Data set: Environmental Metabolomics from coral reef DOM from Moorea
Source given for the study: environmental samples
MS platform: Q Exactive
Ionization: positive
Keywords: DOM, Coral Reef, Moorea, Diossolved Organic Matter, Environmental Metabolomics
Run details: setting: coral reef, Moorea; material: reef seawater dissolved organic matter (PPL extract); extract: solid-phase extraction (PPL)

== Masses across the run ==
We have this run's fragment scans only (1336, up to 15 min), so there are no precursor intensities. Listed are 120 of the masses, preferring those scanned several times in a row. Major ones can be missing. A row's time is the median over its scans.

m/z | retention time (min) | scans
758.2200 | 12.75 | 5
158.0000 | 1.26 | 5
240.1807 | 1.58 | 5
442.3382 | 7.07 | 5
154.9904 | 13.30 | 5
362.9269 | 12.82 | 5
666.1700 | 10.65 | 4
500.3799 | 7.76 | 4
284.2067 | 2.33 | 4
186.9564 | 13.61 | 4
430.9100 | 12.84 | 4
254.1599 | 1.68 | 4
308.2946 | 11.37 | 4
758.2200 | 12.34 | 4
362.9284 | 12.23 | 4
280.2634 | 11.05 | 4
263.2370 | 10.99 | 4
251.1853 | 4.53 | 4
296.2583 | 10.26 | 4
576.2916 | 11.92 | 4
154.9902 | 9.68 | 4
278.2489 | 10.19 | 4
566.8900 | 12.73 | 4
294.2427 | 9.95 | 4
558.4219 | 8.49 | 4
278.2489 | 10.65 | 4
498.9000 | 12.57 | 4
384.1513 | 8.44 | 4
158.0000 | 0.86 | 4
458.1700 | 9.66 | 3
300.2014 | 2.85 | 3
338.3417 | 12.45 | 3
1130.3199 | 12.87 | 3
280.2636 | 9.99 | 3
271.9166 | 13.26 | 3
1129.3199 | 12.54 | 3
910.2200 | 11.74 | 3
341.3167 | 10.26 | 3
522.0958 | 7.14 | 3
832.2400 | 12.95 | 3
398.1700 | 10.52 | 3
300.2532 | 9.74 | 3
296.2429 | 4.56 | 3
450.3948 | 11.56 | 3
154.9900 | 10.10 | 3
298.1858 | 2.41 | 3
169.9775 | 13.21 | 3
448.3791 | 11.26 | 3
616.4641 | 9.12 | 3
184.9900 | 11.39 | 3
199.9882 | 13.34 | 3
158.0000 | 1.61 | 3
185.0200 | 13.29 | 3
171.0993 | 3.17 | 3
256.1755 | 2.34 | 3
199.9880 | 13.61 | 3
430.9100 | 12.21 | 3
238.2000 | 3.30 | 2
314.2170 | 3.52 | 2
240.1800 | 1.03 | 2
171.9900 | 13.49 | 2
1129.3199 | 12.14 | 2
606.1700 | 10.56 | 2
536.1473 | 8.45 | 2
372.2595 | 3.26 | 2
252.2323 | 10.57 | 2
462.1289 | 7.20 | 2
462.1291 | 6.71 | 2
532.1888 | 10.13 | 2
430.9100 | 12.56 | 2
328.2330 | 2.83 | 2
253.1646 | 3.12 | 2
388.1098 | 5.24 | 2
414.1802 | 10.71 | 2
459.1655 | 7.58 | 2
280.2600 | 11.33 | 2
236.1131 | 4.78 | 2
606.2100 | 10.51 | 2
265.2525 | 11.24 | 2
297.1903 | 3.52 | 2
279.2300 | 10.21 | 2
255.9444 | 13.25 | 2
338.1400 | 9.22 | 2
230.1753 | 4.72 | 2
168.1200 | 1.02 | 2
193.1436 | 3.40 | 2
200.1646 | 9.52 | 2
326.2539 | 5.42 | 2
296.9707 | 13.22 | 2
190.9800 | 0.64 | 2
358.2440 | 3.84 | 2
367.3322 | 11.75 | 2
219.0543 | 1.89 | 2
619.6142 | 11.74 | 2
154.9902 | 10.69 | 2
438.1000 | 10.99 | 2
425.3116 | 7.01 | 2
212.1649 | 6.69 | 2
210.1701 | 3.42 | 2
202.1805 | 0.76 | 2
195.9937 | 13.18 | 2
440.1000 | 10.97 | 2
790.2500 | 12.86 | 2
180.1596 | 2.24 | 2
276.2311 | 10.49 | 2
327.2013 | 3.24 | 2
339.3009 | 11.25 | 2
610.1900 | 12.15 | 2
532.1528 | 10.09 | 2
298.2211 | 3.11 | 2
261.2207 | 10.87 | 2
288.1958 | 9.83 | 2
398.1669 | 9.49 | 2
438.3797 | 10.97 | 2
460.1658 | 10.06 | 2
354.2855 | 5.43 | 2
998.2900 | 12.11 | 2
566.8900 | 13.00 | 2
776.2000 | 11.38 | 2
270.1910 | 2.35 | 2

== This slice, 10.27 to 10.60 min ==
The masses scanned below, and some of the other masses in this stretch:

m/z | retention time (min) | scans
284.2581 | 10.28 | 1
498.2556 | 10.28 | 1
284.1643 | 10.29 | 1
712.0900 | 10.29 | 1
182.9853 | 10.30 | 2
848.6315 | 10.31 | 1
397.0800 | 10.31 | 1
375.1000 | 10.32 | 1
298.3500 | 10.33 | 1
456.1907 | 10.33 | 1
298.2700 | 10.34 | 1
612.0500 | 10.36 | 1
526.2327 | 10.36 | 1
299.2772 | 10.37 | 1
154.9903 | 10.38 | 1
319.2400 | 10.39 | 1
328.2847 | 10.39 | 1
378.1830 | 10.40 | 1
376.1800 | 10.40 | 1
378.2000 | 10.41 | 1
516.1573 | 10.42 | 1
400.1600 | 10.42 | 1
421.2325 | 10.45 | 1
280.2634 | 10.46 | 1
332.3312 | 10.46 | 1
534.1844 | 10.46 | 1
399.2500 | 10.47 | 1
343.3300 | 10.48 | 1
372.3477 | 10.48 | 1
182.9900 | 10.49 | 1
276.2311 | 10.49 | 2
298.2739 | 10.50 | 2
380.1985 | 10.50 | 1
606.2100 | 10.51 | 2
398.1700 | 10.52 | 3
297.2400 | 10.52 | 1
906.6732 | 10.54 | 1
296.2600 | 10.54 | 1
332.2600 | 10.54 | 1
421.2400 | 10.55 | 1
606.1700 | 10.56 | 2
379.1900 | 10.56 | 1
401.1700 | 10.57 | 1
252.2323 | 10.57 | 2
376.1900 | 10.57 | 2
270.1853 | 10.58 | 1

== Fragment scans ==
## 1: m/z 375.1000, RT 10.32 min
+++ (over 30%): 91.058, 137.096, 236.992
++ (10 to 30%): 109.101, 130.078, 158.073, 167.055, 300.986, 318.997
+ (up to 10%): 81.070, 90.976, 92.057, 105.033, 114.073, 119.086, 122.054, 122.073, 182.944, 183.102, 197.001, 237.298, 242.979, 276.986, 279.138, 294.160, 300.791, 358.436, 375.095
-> Small ions: 137.096 C9H13O+, 109.101 C8H13+.

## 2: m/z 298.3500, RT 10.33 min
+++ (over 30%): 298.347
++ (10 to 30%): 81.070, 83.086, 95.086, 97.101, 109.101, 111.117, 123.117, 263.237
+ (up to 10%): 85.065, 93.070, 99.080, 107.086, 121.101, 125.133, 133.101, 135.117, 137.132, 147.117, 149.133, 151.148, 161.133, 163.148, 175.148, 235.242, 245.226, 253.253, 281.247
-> Small ions: 97.101 C7H13+, 95.086 C7H11+, 93.070 C7H9+, 85.065 C5H9O+, 83.086 C6H11+, 81.070 C6H9+.

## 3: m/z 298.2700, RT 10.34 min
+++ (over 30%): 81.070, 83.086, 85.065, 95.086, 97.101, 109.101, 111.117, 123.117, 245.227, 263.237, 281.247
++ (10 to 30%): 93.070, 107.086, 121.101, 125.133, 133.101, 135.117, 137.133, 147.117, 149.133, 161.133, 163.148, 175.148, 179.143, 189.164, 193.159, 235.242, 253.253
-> Small ions: 97.101 C7H13+, 95.086 C7H11+, 93.070 C7H9+, 85.065 C5H9O+, 83.086 C6H11+, 81.070 C6H9+.

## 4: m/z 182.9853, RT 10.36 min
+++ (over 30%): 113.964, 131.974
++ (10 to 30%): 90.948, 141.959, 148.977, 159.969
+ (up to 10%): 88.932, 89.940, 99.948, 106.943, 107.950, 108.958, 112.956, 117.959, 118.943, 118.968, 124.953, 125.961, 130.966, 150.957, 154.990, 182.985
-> Reads as iron adduct ion (FeC5H7N2O2+).

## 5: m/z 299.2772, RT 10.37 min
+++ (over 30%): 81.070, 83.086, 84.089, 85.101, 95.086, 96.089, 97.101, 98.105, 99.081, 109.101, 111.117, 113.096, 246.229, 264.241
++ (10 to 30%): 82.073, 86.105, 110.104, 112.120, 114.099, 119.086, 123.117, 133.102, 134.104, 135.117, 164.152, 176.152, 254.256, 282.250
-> Best ion formula, uncertain: C18H36NO2+. What was isolated is the M+1 isotope of that ion.

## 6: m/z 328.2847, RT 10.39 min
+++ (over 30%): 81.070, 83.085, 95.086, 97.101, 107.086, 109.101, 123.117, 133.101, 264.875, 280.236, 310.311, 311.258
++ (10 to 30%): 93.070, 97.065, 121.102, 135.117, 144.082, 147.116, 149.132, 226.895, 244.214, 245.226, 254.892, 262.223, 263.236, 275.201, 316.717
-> Ion formula C19H38NO3+; adduct and structure open.
Assigned peaks:
  311.258 = C19H35O3+ loss of NH3
  245.226 = C18H29+
  149.132 = C11H17+
  147.116 = C11H15+
  135.117 = C10H15+
  133.101 = C10H13+
  123.117 = C9H15+
  121.102 = C9H13+
  109.101 = C8H13+
  107.086 = C8H11+
  97.101 = C7H13+
  97.065 = C6H9O+
  95.086 = C7H11+
  93.070 = C7H9+
  83.085 = C6H11+
  81.070 = C6H9+

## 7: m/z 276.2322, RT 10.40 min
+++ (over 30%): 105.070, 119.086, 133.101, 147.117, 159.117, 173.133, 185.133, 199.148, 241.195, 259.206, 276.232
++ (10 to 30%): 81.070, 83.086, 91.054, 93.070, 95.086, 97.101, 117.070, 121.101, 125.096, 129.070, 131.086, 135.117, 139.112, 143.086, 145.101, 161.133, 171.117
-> Ion formula C18H30NO+; adduct and structure open.
Assigned peaks:
  276.232 = C18H30NO+ (precursor)
  259.206 = C18H27O+ loss of NH3
  241.195 = C18H25+ loss of H2O + NH3
  199.148 = C15H19+
  173.133 = C13H17+ loss of C5H13NO
  161.133 = C12H17+ loss of C6H13NO
  159.117 = C12H15+ loss of C6H15NO
  147.117 = C11H15+ loss of C7H15NO
  145.101 = C11H13+ loss of C7H17NO
  143.086 = C11H11+
  139.112 = C9H15O+ loss of C9H15N
  135.117 = C10H15+ loss of C8H15NO
  133.101 = C10H13+ loss of C8H17NO
  131.086 = C10H11+ loss of C8H19NO
  129.070 = C10H9+
  125.096 = C8H13O+ loss of C10H17N
  121.101 = C9H13+ loss of C9H17NO
  119.086 = C9H11+ loss of C9H19NO
  117.070 = C9H9+ loss of C9H21NO
  105.070 = C8H9+ loss of C10H21NO
  97.101 = C7H13+ loss of C11H17NO
  95.086 = C7H11+ loss of C11H19NO
  93.070 = C7H9+ loss of C11H21NO
  91.054 = C7H7+ loss of C11H23NO
  83.086 = C6H11+ loss of C12H19NO
  81.070 = C6H9+ loss of C12H21NO

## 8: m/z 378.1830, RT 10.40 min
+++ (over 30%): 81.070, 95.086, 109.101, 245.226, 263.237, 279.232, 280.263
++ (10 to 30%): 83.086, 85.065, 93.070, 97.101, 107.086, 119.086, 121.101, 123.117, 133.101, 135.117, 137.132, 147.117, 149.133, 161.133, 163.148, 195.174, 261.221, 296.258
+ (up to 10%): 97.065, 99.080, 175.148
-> Small ions: 163.148 C12H19+, 161.133 C12H17+, 149.133 C11H17+, 147.117 C11H15+, 137.132 C10H17+, 135.117 C10H15+, 133.101 C10H13+, 123.117 C9H15+, 121.101 C9H13+, 119.086 C9H11+, 109.101 C8H13+, 107.086 C8H11+, 99.080 C6H11O+, 97.101 C7H13+, 97.065 C6H9O+, 95.086 C7H11+, 93.070 C7H9+, 85.065 C5H9O+, 83.086 C6H11+, 81.070 C6H9+.

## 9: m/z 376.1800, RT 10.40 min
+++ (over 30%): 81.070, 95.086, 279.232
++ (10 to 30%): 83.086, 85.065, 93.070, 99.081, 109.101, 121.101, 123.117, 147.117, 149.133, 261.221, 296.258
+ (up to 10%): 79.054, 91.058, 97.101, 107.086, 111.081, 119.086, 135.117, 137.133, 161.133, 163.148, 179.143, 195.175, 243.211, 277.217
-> Small ions: 163.148 C12H19+, 161.133 C12H17+, 149.133 C11H17+, 147.117 C11H15+, 137.133 C10H17+, 135.117 C10H15+, 123.117 C9H15+, 121.101 C9H13+, 119.086 C9H11+, 111.081 C7H11O+, 109.101 C8H13+, 107.086 C8H11+, 99.081 C6H11O+, 97.101 C7H13+, 95.086 C7H11+, 93.070 C7H9+, 85.065 C5H9O+, 83.086 C6H11+, 81.070 C6H9+, 79.054 C6H7+.

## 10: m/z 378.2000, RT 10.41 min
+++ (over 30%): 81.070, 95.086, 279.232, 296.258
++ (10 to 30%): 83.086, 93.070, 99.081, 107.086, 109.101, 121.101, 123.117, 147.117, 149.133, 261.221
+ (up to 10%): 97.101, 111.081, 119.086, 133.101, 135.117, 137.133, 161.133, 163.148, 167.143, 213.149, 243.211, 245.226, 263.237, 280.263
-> Small ions: 167.143 C11H19O+, 163.148 C12H19+, 161.133 C12H17+, 149.133 C11H17+, 147.117 C11H15+, 137.133 C10H17+, 135.117 C10H15+, 133.101 C10H13+, 123.117 C9H15+, 121.101 C9H13+, 119.086 C9H11+, 111.081 C7H11O+, 109.101 C8H13+, 107.086 C8H11+, 99.081 C6H11O+, 97.101 C7H13+, 95.086 C7H11+, 93.070 C7H9+, 83.086 C6H11+, 81.070 C6H9+.

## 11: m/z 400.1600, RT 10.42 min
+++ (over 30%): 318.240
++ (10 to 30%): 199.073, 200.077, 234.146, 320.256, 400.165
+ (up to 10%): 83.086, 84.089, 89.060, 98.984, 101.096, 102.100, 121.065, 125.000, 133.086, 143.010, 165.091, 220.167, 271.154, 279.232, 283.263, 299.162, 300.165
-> Small ions: 101.096 C6H13O+, 83.086 C6H11+.

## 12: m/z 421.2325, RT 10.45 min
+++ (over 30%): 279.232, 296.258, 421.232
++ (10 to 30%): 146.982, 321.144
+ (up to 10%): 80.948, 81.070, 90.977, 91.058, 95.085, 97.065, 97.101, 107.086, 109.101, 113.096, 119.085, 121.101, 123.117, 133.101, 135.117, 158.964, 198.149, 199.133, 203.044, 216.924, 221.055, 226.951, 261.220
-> Best ion formula, uncertain: C18H39NaO7P+.
Assigned peaks:
  421.232 = C18H39NaO7P+ (precursor)
  321.144 = C12H27NaO6P+ loss of C6H12O
  221.055 = C6H15NaO5P+
  203.044 = C6H13NaO4P+
  199.133 = C11H19O3+
  146.982 = C2H5NaO4P+
  135.117 = C10H15+
  133.101 = C10H13+
  123.117 = C9H15+
  121.101 = C9H13+
  113.096 = C7H13O+
  109.101 = C8H13+
  107.086 = C8H11+
  95.085 = C7H11+
  81.070 = C6H9+

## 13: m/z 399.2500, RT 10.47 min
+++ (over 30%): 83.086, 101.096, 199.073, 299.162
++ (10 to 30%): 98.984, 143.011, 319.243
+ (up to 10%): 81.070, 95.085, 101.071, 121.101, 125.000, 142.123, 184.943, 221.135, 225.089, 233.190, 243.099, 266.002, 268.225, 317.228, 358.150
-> Formula C18H39O7P, ion [M+H]+. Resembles Tri(butoxyethyl)phosphate (CCCCOCCOP(=O)(OCCOCCCC)OCCOCCCC) but not peak for peak; possibly an isomer.
Assigned peaks:
  299.162 = C12H28O6P+ loss of C6H12O
  243.099 = C8H20O6P+ loss of C10H20O
  225.089 = C8H18O5P+ loss of C10H22O2
  199.073 = C6H16O5P+
  143.011 = C2H8O5P+
  125.000 = C2H6O4P+
  101.096 = C6H13O+
  98.984 = H4O4P+
  83.086 = C6H11+

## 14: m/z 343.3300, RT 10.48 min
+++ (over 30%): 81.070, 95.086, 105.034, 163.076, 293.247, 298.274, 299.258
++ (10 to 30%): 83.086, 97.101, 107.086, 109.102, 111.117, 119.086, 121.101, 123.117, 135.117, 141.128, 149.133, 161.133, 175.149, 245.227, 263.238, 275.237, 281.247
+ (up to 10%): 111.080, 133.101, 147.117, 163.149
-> Small ions: 141.128 C9H17O+, 135.117 C10H15+, 133.101 C10H13+, 123.117 C9H15+, 121.101 C9H13+, 119.086 C9H11+, 111.117 C8H15+, 111.080 C7H11O+, 109.102 C8H13+, 107.086 C8H11+, 97.101 C7H13+, 95.086 C7H11+, 83.086 C6H11+, 81.070 C6H9+.

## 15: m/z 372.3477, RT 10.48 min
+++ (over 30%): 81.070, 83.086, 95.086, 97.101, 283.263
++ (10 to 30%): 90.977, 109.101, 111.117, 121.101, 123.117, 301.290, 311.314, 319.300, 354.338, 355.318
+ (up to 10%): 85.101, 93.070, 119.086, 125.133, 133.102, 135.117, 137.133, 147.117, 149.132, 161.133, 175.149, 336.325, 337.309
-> Ion formula C22H46NO3+; adduct and structure open.
Assigned peaks:
  354.338 = C22H44NO2+ loss of H2O
  337.309 = C22H41O2+ loss of H2O + NH3
  336.325 = C22H42NO+ loss of 2 H2O
  319.300 = C22H39O+ loss of 2 H2O + NH3
  301.290 = C22H37+
  283.263 = C18H35O2+ loss of C4H11NO
  175.149 = C13H19+
  161.133 = C12H17+
  149.132 = C11H17+
  147.117 = C11H15+
  137.133 = C10H17+
  135.117 = C10H15+
  133.102 = C10H13+
  125.133 = C9H17+
  123.117 = C9H15+
  121.101 = C9H13+
  119.086 = C9H11+
  111.117 = C8H15+
  109.101 = C8H13+
  97.101 = C7H13+
  95.086 = C7H11+
  93.070 = C7H9+
  85.101 = C6H13+
  83.086 = C6H11+
  81.070 = C6H9+

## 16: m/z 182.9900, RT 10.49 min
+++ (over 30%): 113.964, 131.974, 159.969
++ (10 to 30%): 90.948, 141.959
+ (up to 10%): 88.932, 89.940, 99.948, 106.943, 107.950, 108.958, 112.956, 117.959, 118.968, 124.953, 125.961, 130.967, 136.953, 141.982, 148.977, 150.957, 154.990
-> Likely inorganic or metal-containing ion.

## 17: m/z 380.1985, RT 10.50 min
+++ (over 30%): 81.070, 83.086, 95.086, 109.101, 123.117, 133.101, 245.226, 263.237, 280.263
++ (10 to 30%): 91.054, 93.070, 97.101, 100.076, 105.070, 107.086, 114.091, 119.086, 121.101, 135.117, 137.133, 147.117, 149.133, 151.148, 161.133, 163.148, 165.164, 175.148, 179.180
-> Small ions: 165.164 C12H21+, 163.148 C12H19+, 161.133 C12H17+, 151.148 C11H19+, 149.133 C11H17+, 147.117 C11H15+, 137.133 C10H17+, 135.117 C10H15+, 133.101 C10H13+, 123.117 C9H15+, 121.101 C9H13+, 119.086 C9H11+, 114.091 C6H12NO+, 109.101 C8H13+, 107.086 C8H11+, 105.070 C8H9+, 100.076 C5H10NO+, 97.101 C7H13+, 95.086 C7H11+, 93.070 C7H9+, 91.054 C7H7+, 83.086 C6H11+, 81.070 C6H9+.

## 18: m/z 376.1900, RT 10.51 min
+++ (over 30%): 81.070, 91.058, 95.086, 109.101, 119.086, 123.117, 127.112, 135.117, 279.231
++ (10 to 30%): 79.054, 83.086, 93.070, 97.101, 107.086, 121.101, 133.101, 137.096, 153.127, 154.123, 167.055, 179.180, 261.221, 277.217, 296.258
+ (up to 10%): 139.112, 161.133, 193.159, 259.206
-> Small ions: 161.133 C12H17+, 154.123 C9H16NO+, 137.096 C9H13O+, 135.117 C10H15+, 133.101 C10H13+, 127.112 C8H15O+, 123.117 C9H15+, 121.101 C9H13+, 119.086 C9H11+, 109.101 C8H13+, 107.086 C8H11+, 97.101 C7H13+, 95.086 C7H11+, 93.070 C7H9+, 83.086 C6H11+, 81.070 C6H9+, 79.054 C6H7+. Ranked ion formulas (unconfirmed): C16H30N3O5S+, score 0.34.

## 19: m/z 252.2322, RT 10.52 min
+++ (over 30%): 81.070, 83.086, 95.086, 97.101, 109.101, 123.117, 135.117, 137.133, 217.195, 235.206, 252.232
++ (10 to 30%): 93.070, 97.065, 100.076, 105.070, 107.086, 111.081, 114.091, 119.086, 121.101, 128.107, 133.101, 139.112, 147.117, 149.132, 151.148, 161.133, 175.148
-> C16H30NO+; most likely C16H29NO as [M+H]+. No structure assigned.
Assigned peaks:
  252.232 = C16H30NO+ (precursor)
  235.206 = C16H27O+ loss of NH3
  217.195 = C16H25+ loss of H2O + NH3
  175.148 = C13H19+
  151.148 = C11H19+ loss of C5H11NO
  149.132 = C11H17+ loss of C5H13NO
  139.112 = C9H15O+ loss of C7H15N
  137.133 = C10H17+ loss of C6H13NO
  135.117 = C10H15+ loss of C6H15NO
  133.101 = C10H13+
  128.107 = C7H14NO+ loss of C9H16
  123.117 = C9H15+ loss of C7H15NO
  121.101 = C9H13+ loss of C7H17NO
  119.086 = C9H11+
  114.091 = C6H12NO+ loss of C10H18
  111.081 = C7H11O+ loss of C9H19N
  109.101 = C8H13+ loss of C8H17NO
  107.086 = C8H11+ loss of C8H19NO
  105.070 = C8H9+
  100.076 = C5H10NO+ loss of C11H20
  97.101 = C7H13+ loss of C9H17NO
  97.065 = C6H9O+ loss of C10H21N
  95.086 = C7H11+ loss of C9H19NO
  93.070 = C7H9+ loss of C9H21NO
  83.086 = C6H11+ loss of C10H19NO
  81.070 = C6H9+ loss of C10H21NO

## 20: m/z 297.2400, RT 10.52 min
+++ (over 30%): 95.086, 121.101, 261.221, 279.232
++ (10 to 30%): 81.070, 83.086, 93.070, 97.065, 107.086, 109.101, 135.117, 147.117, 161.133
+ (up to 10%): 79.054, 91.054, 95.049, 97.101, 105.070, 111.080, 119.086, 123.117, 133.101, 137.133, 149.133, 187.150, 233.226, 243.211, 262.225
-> Small ions: 97.065 C6H9O+, 95.086 C7H11+, 93.070 C7H9+, 83.086 C6H11+, 81.070 C6H9+, 79.054 C6H7+.

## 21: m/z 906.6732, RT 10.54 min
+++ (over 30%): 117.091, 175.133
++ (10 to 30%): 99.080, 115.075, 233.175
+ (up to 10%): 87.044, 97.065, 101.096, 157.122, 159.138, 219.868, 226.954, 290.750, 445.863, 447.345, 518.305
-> Likely CC(O)COC(C)COC(C)COC(C)COC(C)COC(C)COC(C)COC(C)COC(C)COC(C)COC(C)COC(C)COC(C)COC(C)COC(C)CO (C45H92O16, [M+NH4]+). Likely class: Organooxygen compounds.
Assigned peaks:
  447.345 = C28H47O4+
  233.175 = C12H25O4+
  175.133 = C9H19O3+
  117.091 = C6H13O2+
  115.075 = C6H11O2+
  99.080 = C6H11O+
  87.044 = C4H7O2+
Possible structures for C45H92O16 [M+NH4]+ (probability):
  CC(O)COC(C)COC(C)COC(C)COC(C)COC(C)COC(C)COC(C)COC(C)COC(C)COC(C)COC(C)COC(C)COC(C)COC(C)CO (0.77)
  not listed (0.23)

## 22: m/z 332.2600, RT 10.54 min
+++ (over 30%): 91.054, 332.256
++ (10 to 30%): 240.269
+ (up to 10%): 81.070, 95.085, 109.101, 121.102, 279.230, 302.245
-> Small ions: 91.054 C7H7+. Possible markers: 91.054 (benzyl or tropylium). Ranked ion formulas (unconfirmed): C21H34NO2+, score 0.49.

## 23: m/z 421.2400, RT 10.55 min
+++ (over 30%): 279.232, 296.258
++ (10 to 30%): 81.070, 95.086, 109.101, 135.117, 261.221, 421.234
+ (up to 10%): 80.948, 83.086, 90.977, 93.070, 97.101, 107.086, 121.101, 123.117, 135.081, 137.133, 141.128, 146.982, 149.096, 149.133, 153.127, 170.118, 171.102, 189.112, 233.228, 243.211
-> Small ions: 153.127 C10H17O+, 141.128 C9H17O+, 135.117 C10H15+, 123.117 C9H15+, 121.101 C9H13+, 109.101 C8H13+, 107.086 C8H11+, 97.101 C7H13+, 95.086 C7H11+, 93.070 C7H9+, 83.086 C6H11+, 81.070 C6H9+.

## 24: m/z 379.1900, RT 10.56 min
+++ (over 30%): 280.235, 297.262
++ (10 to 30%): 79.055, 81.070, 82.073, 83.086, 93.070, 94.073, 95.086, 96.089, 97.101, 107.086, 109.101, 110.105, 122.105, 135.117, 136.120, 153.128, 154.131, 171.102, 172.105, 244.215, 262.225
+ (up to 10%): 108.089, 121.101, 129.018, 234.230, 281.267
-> Small ions: 171.102 C9H15O3+, 153.128 C10H17O+, 135.117 C10H15+, 129.018 C5H5O4+, 121.101 C9H13+, 109.101 C8H13+, 107.086 C8H11+, 97.101 C7H13+, 95.086 C7H11+, 93.070 C7H9+, 83.086 C6H11+, 81.070 C6H9+, 79.055 C6H7+.

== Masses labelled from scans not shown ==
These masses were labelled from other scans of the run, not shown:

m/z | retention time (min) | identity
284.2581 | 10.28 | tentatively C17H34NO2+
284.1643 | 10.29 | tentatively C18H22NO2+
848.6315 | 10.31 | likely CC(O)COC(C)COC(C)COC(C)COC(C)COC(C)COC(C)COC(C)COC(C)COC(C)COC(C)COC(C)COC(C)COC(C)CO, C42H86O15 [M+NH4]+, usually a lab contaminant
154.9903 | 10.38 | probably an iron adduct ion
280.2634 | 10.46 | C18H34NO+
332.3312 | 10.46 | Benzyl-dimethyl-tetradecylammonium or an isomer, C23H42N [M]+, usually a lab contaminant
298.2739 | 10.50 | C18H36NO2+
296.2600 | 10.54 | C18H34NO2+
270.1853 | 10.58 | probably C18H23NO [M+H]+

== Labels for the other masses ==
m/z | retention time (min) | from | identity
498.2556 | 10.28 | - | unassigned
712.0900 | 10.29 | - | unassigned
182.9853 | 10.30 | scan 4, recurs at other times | probably an iron adduct ion (perhaps background, or a peak's tail)
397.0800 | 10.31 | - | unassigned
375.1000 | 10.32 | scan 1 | unassigned
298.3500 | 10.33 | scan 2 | unassigned
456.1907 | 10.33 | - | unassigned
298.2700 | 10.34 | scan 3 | unassigned
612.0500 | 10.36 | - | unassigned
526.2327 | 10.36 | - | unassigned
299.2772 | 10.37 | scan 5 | perhaps an isotope peak of C18H36NO2+
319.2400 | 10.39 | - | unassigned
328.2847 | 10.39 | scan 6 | C19H38NO3+
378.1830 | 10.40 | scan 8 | unassigned
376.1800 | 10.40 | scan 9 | unassigned
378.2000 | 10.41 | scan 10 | unassigned
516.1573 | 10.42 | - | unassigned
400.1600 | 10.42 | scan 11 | unassigned
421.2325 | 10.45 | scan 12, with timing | probably [M+Na]+ of the molecule that gives 399.2500 (tentatively Tri(butoxyethyl)phosphate or an isomer), usually a lab contaminant
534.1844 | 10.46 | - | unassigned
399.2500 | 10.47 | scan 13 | tentatively Tri(butoxyethyl)phosphate or an isomer, C18H39O7P [M+H]+, usually a lab contaminant
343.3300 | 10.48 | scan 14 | unassigned
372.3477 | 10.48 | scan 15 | C22H46NO3+
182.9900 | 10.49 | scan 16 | probably an inorganic or metal-containing ion
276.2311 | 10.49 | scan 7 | C18H30NO+
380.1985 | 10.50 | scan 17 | unassigned
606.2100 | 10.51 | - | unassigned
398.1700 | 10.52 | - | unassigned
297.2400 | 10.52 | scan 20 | unassigned
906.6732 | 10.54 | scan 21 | likely CC(O)COC(C)COC(C)COC(C)COC(C)COC(C)COC(C)COC(C)COC(C)COC(C)COC(C)COC(C)COC(C)COC(C)COC(C)CO, C45H92O16 [M+NH4]+, usually a lab contaminant
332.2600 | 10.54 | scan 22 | unassigned
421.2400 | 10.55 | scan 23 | unassigned
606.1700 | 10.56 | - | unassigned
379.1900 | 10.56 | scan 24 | unassigned
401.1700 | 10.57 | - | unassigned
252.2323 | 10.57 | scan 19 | probably C16H29NO [M+H]+
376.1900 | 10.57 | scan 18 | unassigned

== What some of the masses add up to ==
- At 10.47 min, 2 masses probably come from one molecule, tentatively Tri(butoxyethyl)phosphate or an isomer (C18H39O7P), usually a lab contaminant: 399.2500 [M+H]+ and 421.2325 [M+Na]+.